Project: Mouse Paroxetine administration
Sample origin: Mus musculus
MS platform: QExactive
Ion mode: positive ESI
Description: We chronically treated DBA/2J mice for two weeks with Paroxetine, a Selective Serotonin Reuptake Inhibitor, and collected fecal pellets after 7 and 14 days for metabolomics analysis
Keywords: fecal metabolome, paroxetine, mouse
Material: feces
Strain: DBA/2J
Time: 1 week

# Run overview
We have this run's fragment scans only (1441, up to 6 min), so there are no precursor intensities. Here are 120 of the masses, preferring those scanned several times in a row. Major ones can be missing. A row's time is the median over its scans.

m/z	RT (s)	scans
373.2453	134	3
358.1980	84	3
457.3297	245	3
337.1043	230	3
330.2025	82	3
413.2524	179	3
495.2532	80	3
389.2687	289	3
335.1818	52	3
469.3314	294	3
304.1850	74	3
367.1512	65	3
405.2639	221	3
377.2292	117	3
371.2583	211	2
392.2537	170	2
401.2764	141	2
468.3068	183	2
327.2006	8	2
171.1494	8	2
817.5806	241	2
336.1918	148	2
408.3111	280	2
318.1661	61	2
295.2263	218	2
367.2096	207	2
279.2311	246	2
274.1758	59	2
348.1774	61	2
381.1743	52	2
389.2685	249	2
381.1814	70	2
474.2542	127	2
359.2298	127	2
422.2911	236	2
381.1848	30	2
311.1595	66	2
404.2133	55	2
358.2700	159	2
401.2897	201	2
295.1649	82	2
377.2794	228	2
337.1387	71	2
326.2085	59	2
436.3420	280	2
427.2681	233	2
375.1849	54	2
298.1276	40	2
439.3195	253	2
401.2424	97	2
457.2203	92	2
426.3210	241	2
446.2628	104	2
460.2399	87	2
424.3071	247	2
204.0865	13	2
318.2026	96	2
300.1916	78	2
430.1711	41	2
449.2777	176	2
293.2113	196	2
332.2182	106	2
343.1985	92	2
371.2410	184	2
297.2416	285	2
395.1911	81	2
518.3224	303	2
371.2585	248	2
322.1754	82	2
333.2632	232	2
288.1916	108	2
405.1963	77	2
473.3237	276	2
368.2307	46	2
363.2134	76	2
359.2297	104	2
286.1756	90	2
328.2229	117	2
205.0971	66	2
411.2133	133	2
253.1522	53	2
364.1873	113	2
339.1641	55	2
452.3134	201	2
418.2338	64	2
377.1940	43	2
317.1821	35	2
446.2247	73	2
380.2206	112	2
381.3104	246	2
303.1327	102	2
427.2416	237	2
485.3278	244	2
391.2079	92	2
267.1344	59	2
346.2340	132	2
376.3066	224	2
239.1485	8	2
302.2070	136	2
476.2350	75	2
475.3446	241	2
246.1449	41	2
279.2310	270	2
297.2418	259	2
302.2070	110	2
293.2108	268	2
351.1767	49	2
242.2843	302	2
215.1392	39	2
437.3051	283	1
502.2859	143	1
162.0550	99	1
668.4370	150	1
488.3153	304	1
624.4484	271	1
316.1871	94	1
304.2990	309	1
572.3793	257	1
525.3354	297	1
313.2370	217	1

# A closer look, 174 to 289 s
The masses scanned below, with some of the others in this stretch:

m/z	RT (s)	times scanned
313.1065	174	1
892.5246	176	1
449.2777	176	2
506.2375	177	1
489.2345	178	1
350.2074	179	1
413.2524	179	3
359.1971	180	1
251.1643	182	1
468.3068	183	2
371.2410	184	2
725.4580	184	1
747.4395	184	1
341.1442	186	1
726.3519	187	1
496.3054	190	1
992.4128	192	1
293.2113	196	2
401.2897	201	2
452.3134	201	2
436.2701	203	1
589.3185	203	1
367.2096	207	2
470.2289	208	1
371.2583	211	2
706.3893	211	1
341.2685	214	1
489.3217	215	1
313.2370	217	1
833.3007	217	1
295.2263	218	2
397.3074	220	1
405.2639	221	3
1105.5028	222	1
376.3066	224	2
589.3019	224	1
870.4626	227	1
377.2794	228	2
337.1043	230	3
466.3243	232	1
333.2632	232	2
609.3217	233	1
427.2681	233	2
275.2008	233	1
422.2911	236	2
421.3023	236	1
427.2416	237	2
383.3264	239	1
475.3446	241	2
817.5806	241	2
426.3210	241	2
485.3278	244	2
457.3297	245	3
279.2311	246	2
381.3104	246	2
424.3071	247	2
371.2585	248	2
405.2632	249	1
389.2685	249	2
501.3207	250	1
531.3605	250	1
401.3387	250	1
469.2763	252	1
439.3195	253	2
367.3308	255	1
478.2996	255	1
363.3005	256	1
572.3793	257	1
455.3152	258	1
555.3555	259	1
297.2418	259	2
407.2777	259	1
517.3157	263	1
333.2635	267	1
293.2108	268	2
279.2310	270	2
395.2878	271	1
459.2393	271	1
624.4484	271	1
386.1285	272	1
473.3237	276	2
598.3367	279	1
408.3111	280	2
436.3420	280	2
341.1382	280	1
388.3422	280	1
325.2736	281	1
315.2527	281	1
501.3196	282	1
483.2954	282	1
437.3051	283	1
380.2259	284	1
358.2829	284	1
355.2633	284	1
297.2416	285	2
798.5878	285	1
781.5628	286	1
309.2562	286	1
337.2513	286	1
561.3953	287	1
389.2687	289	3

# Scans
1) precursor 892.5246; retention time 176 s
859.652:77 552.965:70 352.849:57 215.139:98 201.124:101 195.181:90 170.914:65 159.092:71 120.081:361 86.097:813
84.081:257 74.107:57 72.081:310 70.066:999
Small ions: 159.092 C10H11N2+, 86.097 C5H12N+, 84.081 C5H10N+, 72.081 C4H10N+, 70.066 C4H8N+. No confident formula. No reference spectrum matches.

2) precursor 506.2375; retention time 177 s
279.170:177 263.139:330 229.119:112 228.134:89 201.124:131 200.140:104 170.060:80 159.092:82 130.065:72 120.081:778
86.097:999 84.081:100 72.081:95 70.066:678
Small ions: 159.092 C10H11N2+, 130.065 C9H8N+, 86.097 C5H12N+, 84.081 C5H10N+, 72.081 C4H10N+, 70.066 C4H8N+. No confident formula. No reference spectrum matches.

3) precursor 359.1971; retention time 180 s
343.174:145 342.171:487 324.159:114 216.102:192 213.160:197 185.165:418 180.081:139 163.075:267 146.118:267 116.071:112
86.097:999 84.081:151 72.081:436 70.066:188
Precursor loses NH3 to 342.171. Candidate ion formulas, none certain: C20H27N2O4+, score 0.78; C15H32N2NaO4S+, score 0.12. Assuming C20H27N2O4+: fragments: 342.171 C20H24NO4+, 324.159 C20H22NO3+, 216.102 C13H14NO2+, 213.160 C11H21N2O2+, 185.165 C10H21N2O+, 180.081 C13H10N+, 163.075 C10H11O2+, 146.118 C7H16NO2+, 116.071 C5H10NO2+, 86.097 C5H12N+, 84.081 C5H10N+, 72.081 C4H10N+, 70.066 C4H8N+. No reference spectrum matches.

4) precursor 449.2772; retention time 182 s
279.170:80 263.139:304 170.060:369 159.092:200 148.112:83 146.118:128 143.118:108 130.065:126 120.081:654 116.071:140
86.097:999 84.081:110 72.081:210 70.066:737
C23H37N4O5+; most likely C23H36N4O5 as [M+H]+. No structure assigned. Confidence 0.74.
Peak formulas, by exact mass:
  70.066 C4H8N+
  72.081 C4H10N+
  84.081 C5H10N+
  86.097 C5H12N+
  116.071 C5H10NO2+
  130.065 C9H8N+
  143.118 C7H15N2O+
  146.118 C7H16NO2+
  148.112 C10H14N+
  159.092 C10H11N2+
  170.060 C11H8NO+
  263.139 C14H19N2O3+
  279.170 C15H23N2O3+

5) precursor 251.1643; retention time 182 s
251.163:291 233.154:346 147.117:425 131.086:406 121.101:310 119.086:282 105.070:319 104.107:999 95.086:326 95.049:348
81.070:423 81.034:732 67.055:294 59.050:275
Precursor loses H2O to 233.154. Small ions: 147.117 C11H15+, 131.086 C10H11+, 121.101 C9H13+, 119.086 C9H11+, 105.070 C8H9+, 104.107 C5H14NO+, 95.086 C7H11+, 95.049 C6H7O+, 81.070 C6H9+, 81.034 C5H5O+, 67.055 C5H7+, 59.050 C3H7O+. No confident formula. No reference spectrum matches.

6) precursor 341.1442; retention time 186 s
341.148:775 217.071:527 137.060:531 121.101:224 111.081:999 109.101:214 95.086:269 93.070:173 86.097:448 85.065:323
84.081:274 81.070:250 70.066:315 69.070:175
Small ions: 121.101 C9H13+, 111.081 C7H11O+, 109.101 C8H13+, 95.086 C7H11+, 93.070 C7H9+, 86.097 C5H12N+, 85.065 C5H9O+, 84.081 C5H10N+, 81.070 C6H9+, 70.066 C4H8N+, 69.070 C5H9+. No confident formula. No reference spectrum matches.

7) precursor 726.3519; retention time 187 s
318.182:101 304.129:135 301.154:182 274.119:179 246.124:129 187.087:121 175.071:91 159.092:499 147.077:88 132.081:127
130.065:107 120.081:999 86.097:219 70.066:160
Small ions: 159.092 C10H11N2+, 147.077 C5H11N2O3+, 132.081 C9H10N+, 130.065 C9H8N+, 86.097 C5H12N+, 70.066 C4H8N+. No confident formula. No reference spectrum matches.

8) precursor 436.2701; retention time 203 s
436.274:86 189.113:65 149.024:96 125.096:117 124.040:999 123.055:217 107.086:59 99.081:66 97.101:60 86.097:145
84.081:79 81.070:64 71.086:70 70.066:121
Candidate ion formulas, none certain: C24H38NO6+, score 0.63. Assuming C24H38NO6+: fragments: 189.113 C9H17O4+, 149.024 C8H5O3+, 125.096 C8H13O+, 107.086 C8H11+, 99.081 C6H11O+, 97.101 C7H13+, 81.070 C6H9+, 71.086 C5H11+. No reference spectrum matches.

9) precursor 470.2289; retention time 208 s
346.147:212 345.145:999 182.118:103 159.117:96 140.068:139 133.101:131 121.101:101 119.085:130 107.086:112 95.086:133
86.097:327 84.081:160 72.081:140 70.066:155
Small ions: 159.117 C12H15+, 133.101 C10H13+, 121.101 C9H13+, 119.085 C9H11+, 107.086 C8H11+, 95.086 C7H11+, 86.097 C5H12N+, 84.081 C5H10N+, 72.081 C4H10N+, 70.066 C4H8N+. No confident formula. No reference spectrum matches.

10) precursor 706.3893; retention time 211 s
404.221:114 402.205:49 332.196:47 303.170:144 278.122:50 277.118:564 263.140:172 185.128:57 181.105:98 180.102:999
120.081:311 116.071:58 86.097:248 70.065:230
Small ions: 116.071 C5H10NO2+, 86.097 C5H12N+, 70.065 C4H8N+. No confident formula. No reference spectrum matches.

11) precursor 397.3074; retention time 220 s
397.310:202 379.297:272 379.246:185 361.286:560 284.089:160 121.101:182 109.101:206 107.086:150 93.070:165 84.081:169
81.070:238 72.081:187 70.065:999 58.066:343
C22H41N2O4+; most likely C22H40N2O4 as [M+H]+. No structure assigned. Confidence 0.74.
Peak formulas, by exact mass:
  58.066 C3H8N+
  70.065 C4H8N+
  72.081 C4H10N+
  81.070 C6H9+
  84.081 C5H10N+
  93.070 C7H9+
  107.086 C8H11+
  109.101 C8H13+
  121.101 C9H13+
  361.286 C22H37N2O2+
  379.297 C22H39N2O3+
  397.310 C22H41N2O4+ (precursor)

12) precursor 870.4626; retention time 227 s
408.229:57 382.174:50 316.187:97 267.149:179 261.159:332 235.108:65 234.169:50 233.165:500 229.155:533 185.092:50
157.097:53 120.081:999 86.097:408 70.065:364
Small ions: 157.097 C7H13N2O2+, 86.097 C5H12N+, 70.065 C4H8N+. No confident formula. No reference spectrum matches.

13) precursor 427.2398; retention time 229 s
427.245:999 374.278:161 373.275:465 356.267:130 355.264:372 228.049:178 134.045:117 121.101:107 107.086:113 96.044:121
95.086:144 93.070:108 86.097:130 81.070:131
Small ions: 121.101 C9H13+, 107.086 C8H11+, 96.044 C5H6NO+, 95.086 C7H11+, 93.070 C7H9+, 86.097 C5H12N+, 81.070 C6H9+. No confident formula. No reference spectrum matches.

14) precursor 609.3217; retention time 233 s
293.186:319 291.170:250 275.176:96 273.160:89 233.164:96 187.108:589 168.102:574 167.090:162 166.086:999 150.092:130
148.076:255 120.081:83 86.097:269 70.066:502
Small ions: 150.092 C9H12NO+, 86.097 C5H12N+, 70.066 C4H8N+. No confident formula. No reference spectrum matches.

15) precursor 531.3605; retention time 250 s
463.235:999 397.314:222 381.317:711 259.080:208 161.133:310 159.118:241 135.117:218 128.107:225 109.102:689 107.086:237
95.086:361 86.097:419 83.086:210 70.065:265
Small ions: 161.133 C12H17+, 159.118 C12H15+, 135.117 C10H15+, 109.102 C8H13+, 107.086 C8H11+, 95.086 C7H11+, 86.097 C5H12N+, 83.086 C6H11+, 70.065 C4H8N+. No confident formula. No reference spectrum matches.

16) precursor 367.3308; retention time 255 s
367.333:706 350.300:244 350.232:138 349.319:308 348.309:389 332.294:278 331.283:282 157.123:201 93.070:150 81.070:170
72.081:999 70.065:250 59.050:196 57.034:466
C22H43N2O2+; most likely C22H42N2O2 as [M+H]+. No structure assigned. Confidence 0.85.
Peak formulas, by exact mass:
  57.034 C3H5O+
  59.050 C3H7O+
  70.065 C4H8N+
  72.081 C4H10N+
  81.070 C6H9+
  93.070 C7H9+
  157.123 C9H17O2+
  332.294 C22H38NO+
  367.333 C22H43N2O2+ (precursor)

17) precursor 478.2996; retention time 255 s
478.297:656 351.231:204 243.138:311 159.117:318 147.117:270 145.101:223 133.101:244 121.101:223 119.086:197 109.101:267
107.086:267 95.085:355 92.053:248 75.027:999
Small ions: 159.117 C12H15+, 147.117 C11H15+, 145.101 C11H13+, 133.101 C10H13+, 121.101 C9H13+, 119.086 C9H11+, 109.101 C8H13+, 107.086 C8H11+, 95.085 C7H11+. Candidate ion formulas, none certain: C27H44NO4S+, score 0.34. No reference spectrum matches. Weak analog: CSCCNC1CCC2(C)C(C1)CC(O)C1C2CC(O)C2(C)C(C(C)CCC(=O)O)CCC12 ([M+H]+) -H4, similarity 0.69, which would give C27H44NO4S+.

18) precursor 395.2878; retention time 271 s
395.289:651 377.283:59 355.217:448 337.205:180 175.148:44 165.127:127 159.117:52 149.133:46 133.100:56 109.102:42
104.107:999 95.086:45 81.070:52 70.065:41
Small ions: 165.127 C11H17O+, 159.117 C12H15+, 133.100 C10H13+, 104.107 C5H14NO+, 81.070 C6H9+. No confident formula. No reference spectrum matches.

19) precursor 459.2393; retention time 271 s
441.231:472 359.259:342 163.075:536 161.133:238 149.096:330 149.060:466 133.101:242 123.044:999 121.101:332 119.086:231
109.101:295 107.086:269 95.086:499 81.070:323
Precursor loses H2O to 441.231. Candidate ion formulas, none certain: C26H35O7+, score 0.54; C27H31N4O3+, score 0.40. Assuming C26H35O7+: fragment formulas: 359.259 C23H35O3+, 163.075 C10H11O2+, 161.133 C12H17+, 149.096 C10H13O+, 149.060 C9H9O2+, 133.101 C10H13+, 123.044 C7H7O2+, 121.101 C9H13+, 119.086 C9H11+, 109.101 C8H13+, 107.086 C8H11+, 95.086 C7H11+, 81.070 C6H9+. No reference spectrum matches.

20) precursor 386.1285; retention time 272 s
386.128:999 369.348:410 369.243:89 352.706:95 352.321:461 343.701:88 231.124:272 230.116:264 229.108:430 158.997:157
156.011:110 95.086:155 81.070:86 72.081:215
Ion formula probably C18H20N5O3S+. Confidence 0.59.
Peak formulas, by exact mass:
  72.081 C4H10N+
  81.070 C6H9+
  95.086 C7H11+
  156.011 C6H6NO2S+
  229.108 C12H13N4O+
  230.116 C12H14N4O+•
  231.124 C12H15N4O+
  386.128 C18H20N5O3S+ (precursor)

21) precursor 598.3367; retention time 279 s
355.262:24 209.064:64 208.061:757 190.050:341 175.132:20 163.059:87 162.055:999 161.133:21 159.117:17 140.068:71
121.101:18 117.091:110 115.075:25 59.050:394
Small ions: 117.091 C6H13O2+, 59.050 C3H7O+. No confident formula. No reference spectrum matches.

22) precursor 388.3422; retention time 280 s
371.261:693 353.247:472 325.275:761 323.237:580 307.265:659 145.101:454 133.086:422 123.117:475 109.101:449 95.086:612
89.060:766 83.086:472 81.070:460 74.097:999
Composition C22H46NO4+; not identified further. Confidence 0.91.
Peak formulas, by exact mass:
  81.070 C6H9+
  83.086 C6H11+
  95.086 C7H11+
  109.101 C8H13+
  123.117 C9H15+
  145.101 C11H13+
  325.275 C20H37O3+

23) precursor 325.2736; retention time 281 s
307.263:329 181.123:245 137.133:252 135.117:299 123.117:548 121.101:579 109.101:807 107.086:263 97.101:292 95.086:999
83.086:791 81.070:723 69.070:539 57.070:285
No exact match. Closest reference: FA 16:1 ([M+H]+ 255.2319), shifted by +70.0419 (+C4H6O). 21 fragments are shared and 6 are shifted. So [M+H]+ of C20H36O3. Treat the relationship as a lead only.
Peak formulas, by exact mass:
  57.070 C4H9+
  69.070 C5H9+
  81.070 C6H9+
  83.086 C6H11+
  95.086 C7H11+
  97.101 C7H13+
  107.086 C8H11+
  109.101 C8H13+
  121.101 C9H13+
  123.117 C9H15+
  135.117 C10H15+
  137.133 C10H17+
  181.123 C11H17O2+
  307.263 C20H35O2+

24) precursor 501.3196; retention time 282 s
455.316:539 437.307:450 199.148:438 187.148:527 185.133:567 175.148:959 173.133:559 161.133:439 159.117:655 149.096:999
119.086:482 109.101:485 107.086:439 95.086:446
Composition C30H45O6+; not identified further. Confidence 1.00. Class: Prenol lipids.
Peak formulas, by exact mass:
  95.086 C7H11+
  107.086 C8H11+
  109.101 C8H13+
  119.086 C9H11+
  149.096 C10H13O+
  159.117 C12H15+
  161.133 C12H17+
  173.133 C13H17+
  175.148 C13H19+
  185.133 C14H17+
  187.148 C14H19+
  199.148 C15H19+
  437.307 C29H41O3+
  455.316 C29H43O4+

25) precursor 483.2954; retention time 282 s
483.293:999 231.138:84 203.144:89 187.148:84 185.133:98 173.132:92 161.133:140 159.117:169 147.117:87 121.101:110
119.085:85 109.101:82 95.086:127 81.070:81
Level 4: C26H42O8 | [M+H]+.
Peak formulas, by exact mass:
  81.070 C6H9+
  95.086 C7H11+
  109.101 C8H13+
  119.085 C9H11+
  121.101 C9H13+
  147.117 C11H15+
  159.117 C12H15+
  161.133 C12H17+
  173.132 C13H17+
  185.133 C14H17+
  187.148 C14H19+
  203.144 C14H19O+
  231.138 C15H19O2+
  483.293 C26H43O8+ (precursor)

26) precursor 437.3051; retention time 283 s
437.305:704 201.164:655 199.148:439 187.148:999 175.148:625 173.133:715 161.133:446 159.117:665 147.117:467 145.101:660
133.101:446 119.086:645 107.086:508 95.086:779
Composition C29H41O3+; not identified further. Confidence 1.00.
Peak formulas, by exact mass:
  95.086 C7H11+
  107.086 C8H11+
  119.086 C9H11+
  133.101 C10H13+
  145.101 C11H13+
  147.117 C11H15+
  159.117 C12H15+
  161.133 C12H17+
  173.133 C13H17+
  175.148 C13H19+
  187.148 C14H19+
  199.148 C15H19+
  201.164 C15H21+
  437.305 C29H41O3+ (precursor)

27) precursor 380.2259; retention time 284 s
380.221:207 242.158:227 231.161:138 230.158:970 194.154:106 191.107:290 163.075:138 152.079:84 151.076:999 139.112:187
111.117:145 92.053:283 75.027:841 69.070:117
C21H34NO3S+; most likely C21H33NO3S as [M+H]+. No structure assigned. Confidence 0.99.
Peak formulas, by exact mass:
  69.070 C5H9+
  75.027 C3H7S+
  92.053 C3H10NS+
  111.117 C8H15+
  139.112 C9H15O+
  151.076 C9H11O2+
  163.075 C10H11O2+
  191.107 C12H15O2+
  194.154 C12H20NO+
  230.158 C12H24NOS+
  242.158 C13H24NOS+
Chance of each structure for C21H33NO3S [M+H]+:
  0.21 CSCCNC(=O)C(C)CCCC1(C)CCc2cc(O)c(C)c(C)c2O1 (in silico)
  0.79 none of these

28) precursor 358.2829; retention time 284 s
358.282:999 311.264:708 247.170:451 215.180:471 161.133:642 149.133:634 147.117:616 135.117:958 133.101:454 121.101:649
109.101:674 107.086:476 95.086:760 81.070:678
Small ions: 161.133 C12H17+, 149.133 C11H17+, 147.117 C11H15+, 135.117 C10H15+, 133.101 C10H13+, 121.101 C9H13+, 109.101 C8H13+, 107.086 C8H11+, 95.086 C7H11+, 81.070 C6H9+. No confident formula. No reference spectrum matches.

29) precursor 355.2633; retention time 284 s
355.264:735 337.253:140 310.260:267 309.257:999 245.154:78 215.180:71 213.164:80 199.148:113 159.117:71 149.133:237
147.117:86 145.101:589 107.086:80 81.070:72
Composition C24H35O2+; not identified further. Confidence 1.00.
Peak formulas, by exact mass:
  81.070 C6H9+
  107.086 C8H11+
  145.101 C11H13+
  147.117 C11H15+
  149.133 C11H17+
  159.117 C12H15+
  199.148 C15H19+
  213.164 C16H21+
  215.180 C16H23+
  245.154 C16H21O2+
  309.257 C23H33+
  337.253 C24H33O+
  355.264 C24H35O2+ (precursor)

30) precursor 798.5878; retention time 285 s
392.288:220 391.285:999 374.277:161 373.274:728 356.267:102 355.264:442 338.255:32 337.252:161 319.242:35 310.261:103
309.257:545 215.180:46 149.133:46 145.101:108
Likely 12-Ketolithocholic acid, CC(CCC(=O)O)C1CCC2C3CCC4CC(O)CCC4(C)C3CC(=O)C12C or a close isomer (C24H38O4, [2M+NH4]+). This ion alone may not settle the call. Confidence 0.76.
Peak formulas, by exact mass:
  145.101 C11H13+
  149.133 C11H17+
  215.180 C16H23+
  309.257 C23H33+
  337.252 C24H33O+
  355.264 C24H35O2+
  373.274 C24H37O3+
  391.285 C24H39O4+

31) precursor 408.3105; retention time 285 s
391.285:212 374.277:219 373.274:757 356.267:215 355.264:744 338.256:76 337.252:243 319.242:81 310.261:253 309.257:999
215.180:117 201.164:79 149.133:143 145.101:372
Formula C24H38O4, ion [M+NH4]+. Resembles 12-Ketolithocholic acid (CC(CCC(=O)O)C1CCC2C3CCC4CC(O)CCC4(C)C3CC(=O)C12C) but not peak for peak; possibly an isomer.
Peak formulas, by exact mass:
  145.101 C11H13+
  149.133 C11H17+
  201.164 C15H21+
  215.180 C16H23+
  309.257 C23H33+
  337.252 C24H33O+
  355.264 C24H35O2+
  373.274 C24H37O3+
  391.285 C24H39O4+

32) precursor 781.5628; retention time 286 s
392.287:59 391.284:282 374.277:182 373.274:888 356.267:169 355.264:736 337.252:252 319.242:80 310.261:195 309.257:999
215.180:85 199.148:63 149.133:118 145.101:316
Comes out with scan 30, and together they fit one molecule, C24H38O4, as [2M+NH4]+ there and [2M+H]+ here. The ion is then C48H77O8+.
Peak formulas, by exact mass:
  145.101 C11H13+
  149.133 C11H17+
  199.148 C15H19+
  215.180 C16H23+
  309.257 C23H33+
  319.242 C24H31+
  337.252 C24H33O+
  355.264 C24H35O2+
  373.274 C24H37O3+
  391.284 C24H39O4+

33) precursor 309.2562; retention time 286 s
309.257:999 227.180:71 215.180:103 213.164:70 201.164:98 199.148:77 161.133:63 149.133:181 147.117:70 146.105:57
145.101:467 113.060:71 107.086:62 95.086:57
Composition C23H33+; not identified further. May be an in-source fragment. Confidence 0.93.
Peak formulas, by exact mass:
  95.086 C7H11+
  107.086 C8H11+
  145.101 C11H13+
  147.117 C11H15+
  149.133 C11H17+
  161.133 C12H17+
  199.148 C15H19+
  201.164 C15H21+
  213.164 C16H21+
  215.180 C16H23+
  227.180 C17H23+
  309.257 C23H33+ (precursor)

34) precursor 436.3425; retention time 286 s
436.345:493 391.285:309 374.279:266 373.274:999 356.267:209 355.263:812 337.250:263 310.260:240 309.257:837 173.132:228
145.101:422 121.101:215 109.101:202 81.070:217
Composition C26H46NO4+; not identified further. Confidence 0.91.
Peak formulas, by exact mass:
  81.070 C6H9+
  109.101 C8H13+
  121.101 C9H13+
  145.101 C11H13+
  173.132 C13H17+
  309.257 C23H33+
  355.263 C24H35O2+
  373.274 C24H37O3+
  391.285 C24H39O4+
  436.345 C26H46NO4+ (precursor)

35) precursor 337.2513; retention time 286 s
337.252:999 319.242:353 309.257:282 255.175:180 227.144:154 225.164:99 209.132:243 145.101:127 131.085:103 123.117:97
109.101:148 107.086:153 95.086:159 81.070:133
Composition C24H33O+; not identified further. Confidence 0.90.
Peak formulas, by exact mass:
  81.070 C6H9+
  95.086 C7H11+
  107.086 C8H11+
  109.101 C8H13+
  123.117 C9H15+
  131.085 C10H11+
  145.101 C11H13+
  209.132 C16H17+
  225.164 C17H21+
  227.144 C16H19O+
  255.175 C18H23O+
  309.257 C23H33+
  319.242 C24H31+
  337.252 C24H33O+ (precursor)

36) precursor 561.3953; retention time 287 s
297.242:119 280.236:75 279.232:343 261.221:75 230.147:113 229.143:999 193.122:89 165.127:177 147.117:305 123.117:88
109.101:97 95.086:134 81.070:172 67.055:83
Small ions: 165.127 C11H17O+, 147.117 C11H15+, 123.117 C9H15+, 109.101 C8H13+, 95.086 C7H11+, 81.070 C6H9+, 67.055 C5H7+. Candidate ion formulas, none certain: C37H53O4+, score 0.30. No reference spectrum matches.

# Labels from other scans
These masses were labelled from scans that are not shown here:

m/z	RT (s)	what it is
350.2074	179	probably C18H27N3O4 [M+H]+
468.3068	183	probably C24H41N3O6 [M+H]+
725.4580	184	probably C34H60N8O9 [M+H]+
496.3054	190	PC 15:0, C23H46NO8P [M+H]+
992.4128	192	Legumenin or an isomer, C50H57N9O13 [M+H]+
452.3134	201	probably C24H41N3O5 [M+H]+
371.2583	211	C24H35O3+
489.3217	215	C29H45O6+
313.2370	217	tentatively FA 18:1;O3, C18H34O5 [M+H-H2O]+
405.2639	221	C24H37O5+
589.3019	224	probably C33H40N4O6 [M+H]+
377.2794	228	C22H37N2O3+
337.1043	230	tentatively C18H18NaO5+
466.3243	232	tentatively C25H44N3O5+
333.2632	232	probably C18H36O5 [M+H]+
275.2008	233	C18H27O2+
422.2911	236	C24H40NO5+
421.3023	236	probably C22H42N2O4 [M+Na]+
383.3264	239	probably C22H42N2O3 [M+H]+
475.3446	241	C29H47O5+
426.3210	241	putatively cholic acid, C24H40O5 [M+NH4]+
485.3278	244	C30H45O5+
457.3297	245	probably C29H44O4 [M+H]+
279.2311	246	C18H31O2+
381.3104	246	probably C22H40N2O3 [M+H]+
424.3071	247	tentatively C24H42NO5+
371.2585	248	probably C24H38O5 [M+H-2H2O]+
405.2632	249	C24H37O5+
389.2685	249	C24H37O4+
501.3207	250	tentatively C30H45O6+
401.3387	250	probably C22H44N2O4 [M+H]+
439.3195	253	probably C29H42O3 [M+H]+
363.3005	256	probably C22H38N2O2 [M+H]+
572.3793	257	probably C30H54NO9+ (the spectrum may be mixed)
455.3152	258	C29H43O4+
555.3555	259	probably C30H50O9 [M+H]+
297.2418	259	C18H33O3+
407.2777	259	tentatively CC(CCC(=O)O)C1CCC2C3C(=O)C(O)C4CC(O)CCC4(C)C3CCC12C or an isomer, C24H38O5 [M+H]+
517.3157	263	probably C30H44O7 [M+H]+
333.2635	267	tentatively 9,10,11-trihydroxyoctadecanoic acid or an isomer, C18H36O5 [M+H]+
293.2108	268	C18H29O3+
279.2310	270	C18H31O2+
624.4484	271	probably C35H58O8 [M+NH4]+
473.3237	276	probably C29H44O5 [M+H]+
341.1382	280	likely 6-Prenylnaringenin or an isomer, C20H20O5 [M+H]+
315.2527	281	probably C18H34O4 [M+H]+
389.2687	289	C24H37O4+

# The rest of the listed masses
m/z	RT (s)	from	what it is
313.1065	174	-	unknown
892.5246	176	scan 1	unknown
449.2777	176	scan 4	probably C23H36N4O5 [M+H]+
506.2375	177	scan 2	unknown
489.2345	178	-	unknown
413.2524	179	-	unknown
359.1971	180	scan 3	unknown
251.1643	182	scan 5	unknown
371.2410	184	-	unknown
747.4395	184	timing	probably [M+Na]+ of the molecule that gives 725.4580 (C34H60N8O9)
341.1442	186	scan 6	unknown
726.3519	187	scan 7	unknown
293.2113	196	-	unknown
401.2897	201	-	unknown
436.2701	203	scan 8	unknown
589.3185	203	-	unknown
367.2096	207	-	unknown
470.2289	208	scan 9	unknown
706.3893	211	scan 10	unknown
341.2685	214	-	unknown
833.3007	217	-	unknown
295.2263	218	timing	probably [M+H-2H2O]+ of the molecule that gives 313.2370 (tentatively FA 18:1;O3)
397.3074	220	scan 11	probably C22H40N2O4 [M+H]+
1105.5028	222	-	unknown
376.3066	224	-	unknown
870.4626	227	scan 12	unknown
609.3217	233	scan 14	unknown
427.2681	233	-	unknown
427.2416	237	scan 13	unknown
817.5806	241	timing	probably [2M+H]+ of the molecule that gives 426.3210 (putatively cholic acid)
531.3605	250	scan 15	unknown
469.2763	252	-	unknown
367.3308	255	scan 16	probably C22H42N2O2 [M+H]+
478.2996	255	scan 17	unknown
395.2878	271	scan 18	unknown
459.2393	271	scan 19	unknown
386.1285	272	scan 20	tentatively C18H20N5O3S+
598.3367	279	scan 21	unknown
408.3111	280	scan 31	tentatively 12-Ketolithocholic acid or an isomer, C24H38O4 [M+NH4]+
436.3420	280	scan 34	C26H46NO4+
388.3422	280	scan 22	C22H46NO4+
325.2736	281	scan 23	probably C20H36O3 [M+H]+
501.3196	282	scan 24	C30H45O6+
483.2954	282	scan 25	probably C26H42O8 [M+H]+
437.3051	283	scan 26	C29H41O3+
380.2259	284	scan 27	probably C21H33NO3S [M+H]+
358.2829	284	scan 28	unknown
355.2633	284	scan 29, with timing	probably [M+H-2H2O]+ of the molecule that gives 798.5878 (likely 12-Ketolithocholic acid or an isomer)
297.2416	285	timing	probably [M+H-H2O]+ of the molecule that gives 315.2527 (C18H34O4)
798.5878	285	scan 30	likely 12-Ketolithocholic acid or an isomer, C24H38O4 [2M+NH4]+
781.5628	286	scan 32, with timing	probably [2M+H]+ of the molecule that gives 798.5878 (likely 12-Ketolithocholic acid or an isomer)
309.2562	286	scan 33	probably C23H33+
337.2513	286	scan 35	C24H33O+
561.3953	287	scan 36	unknown

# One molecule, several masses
- At 184 s, 2 masses probably come from one molecule, C34H60N8O9: 725.4580 [M+H]+ and 747.4395 [M+Na]+.
- At 217 s, 2 masses probably come from one molecule, tentatively FA 18:1;O3 (C18H34O5): 313.2370 [M+H-H2O]+ and 295.2263 [M+H-2H2O]+.
- At 241 s, 2 masses probably come from one molecule, putatively cholic acid (C24H40O5): 426.3210 [M+NH4]+ and 817.5806 [2M+H]+.
- At 281 s, 2 masses probably come from one molecule, C18H34O4: 315.2527 [M+H]+ and 297.2416 [M+H-H2O]+.
- At 285 s, 3 masses probably come from one molecule, likely 12-Ketolithocholic acid or an isomer (C24H38O4): 798.5878 [2M+NH4]+, 355.2633 [M+H-2H2O]+ and 781.5628 [2M+H]+.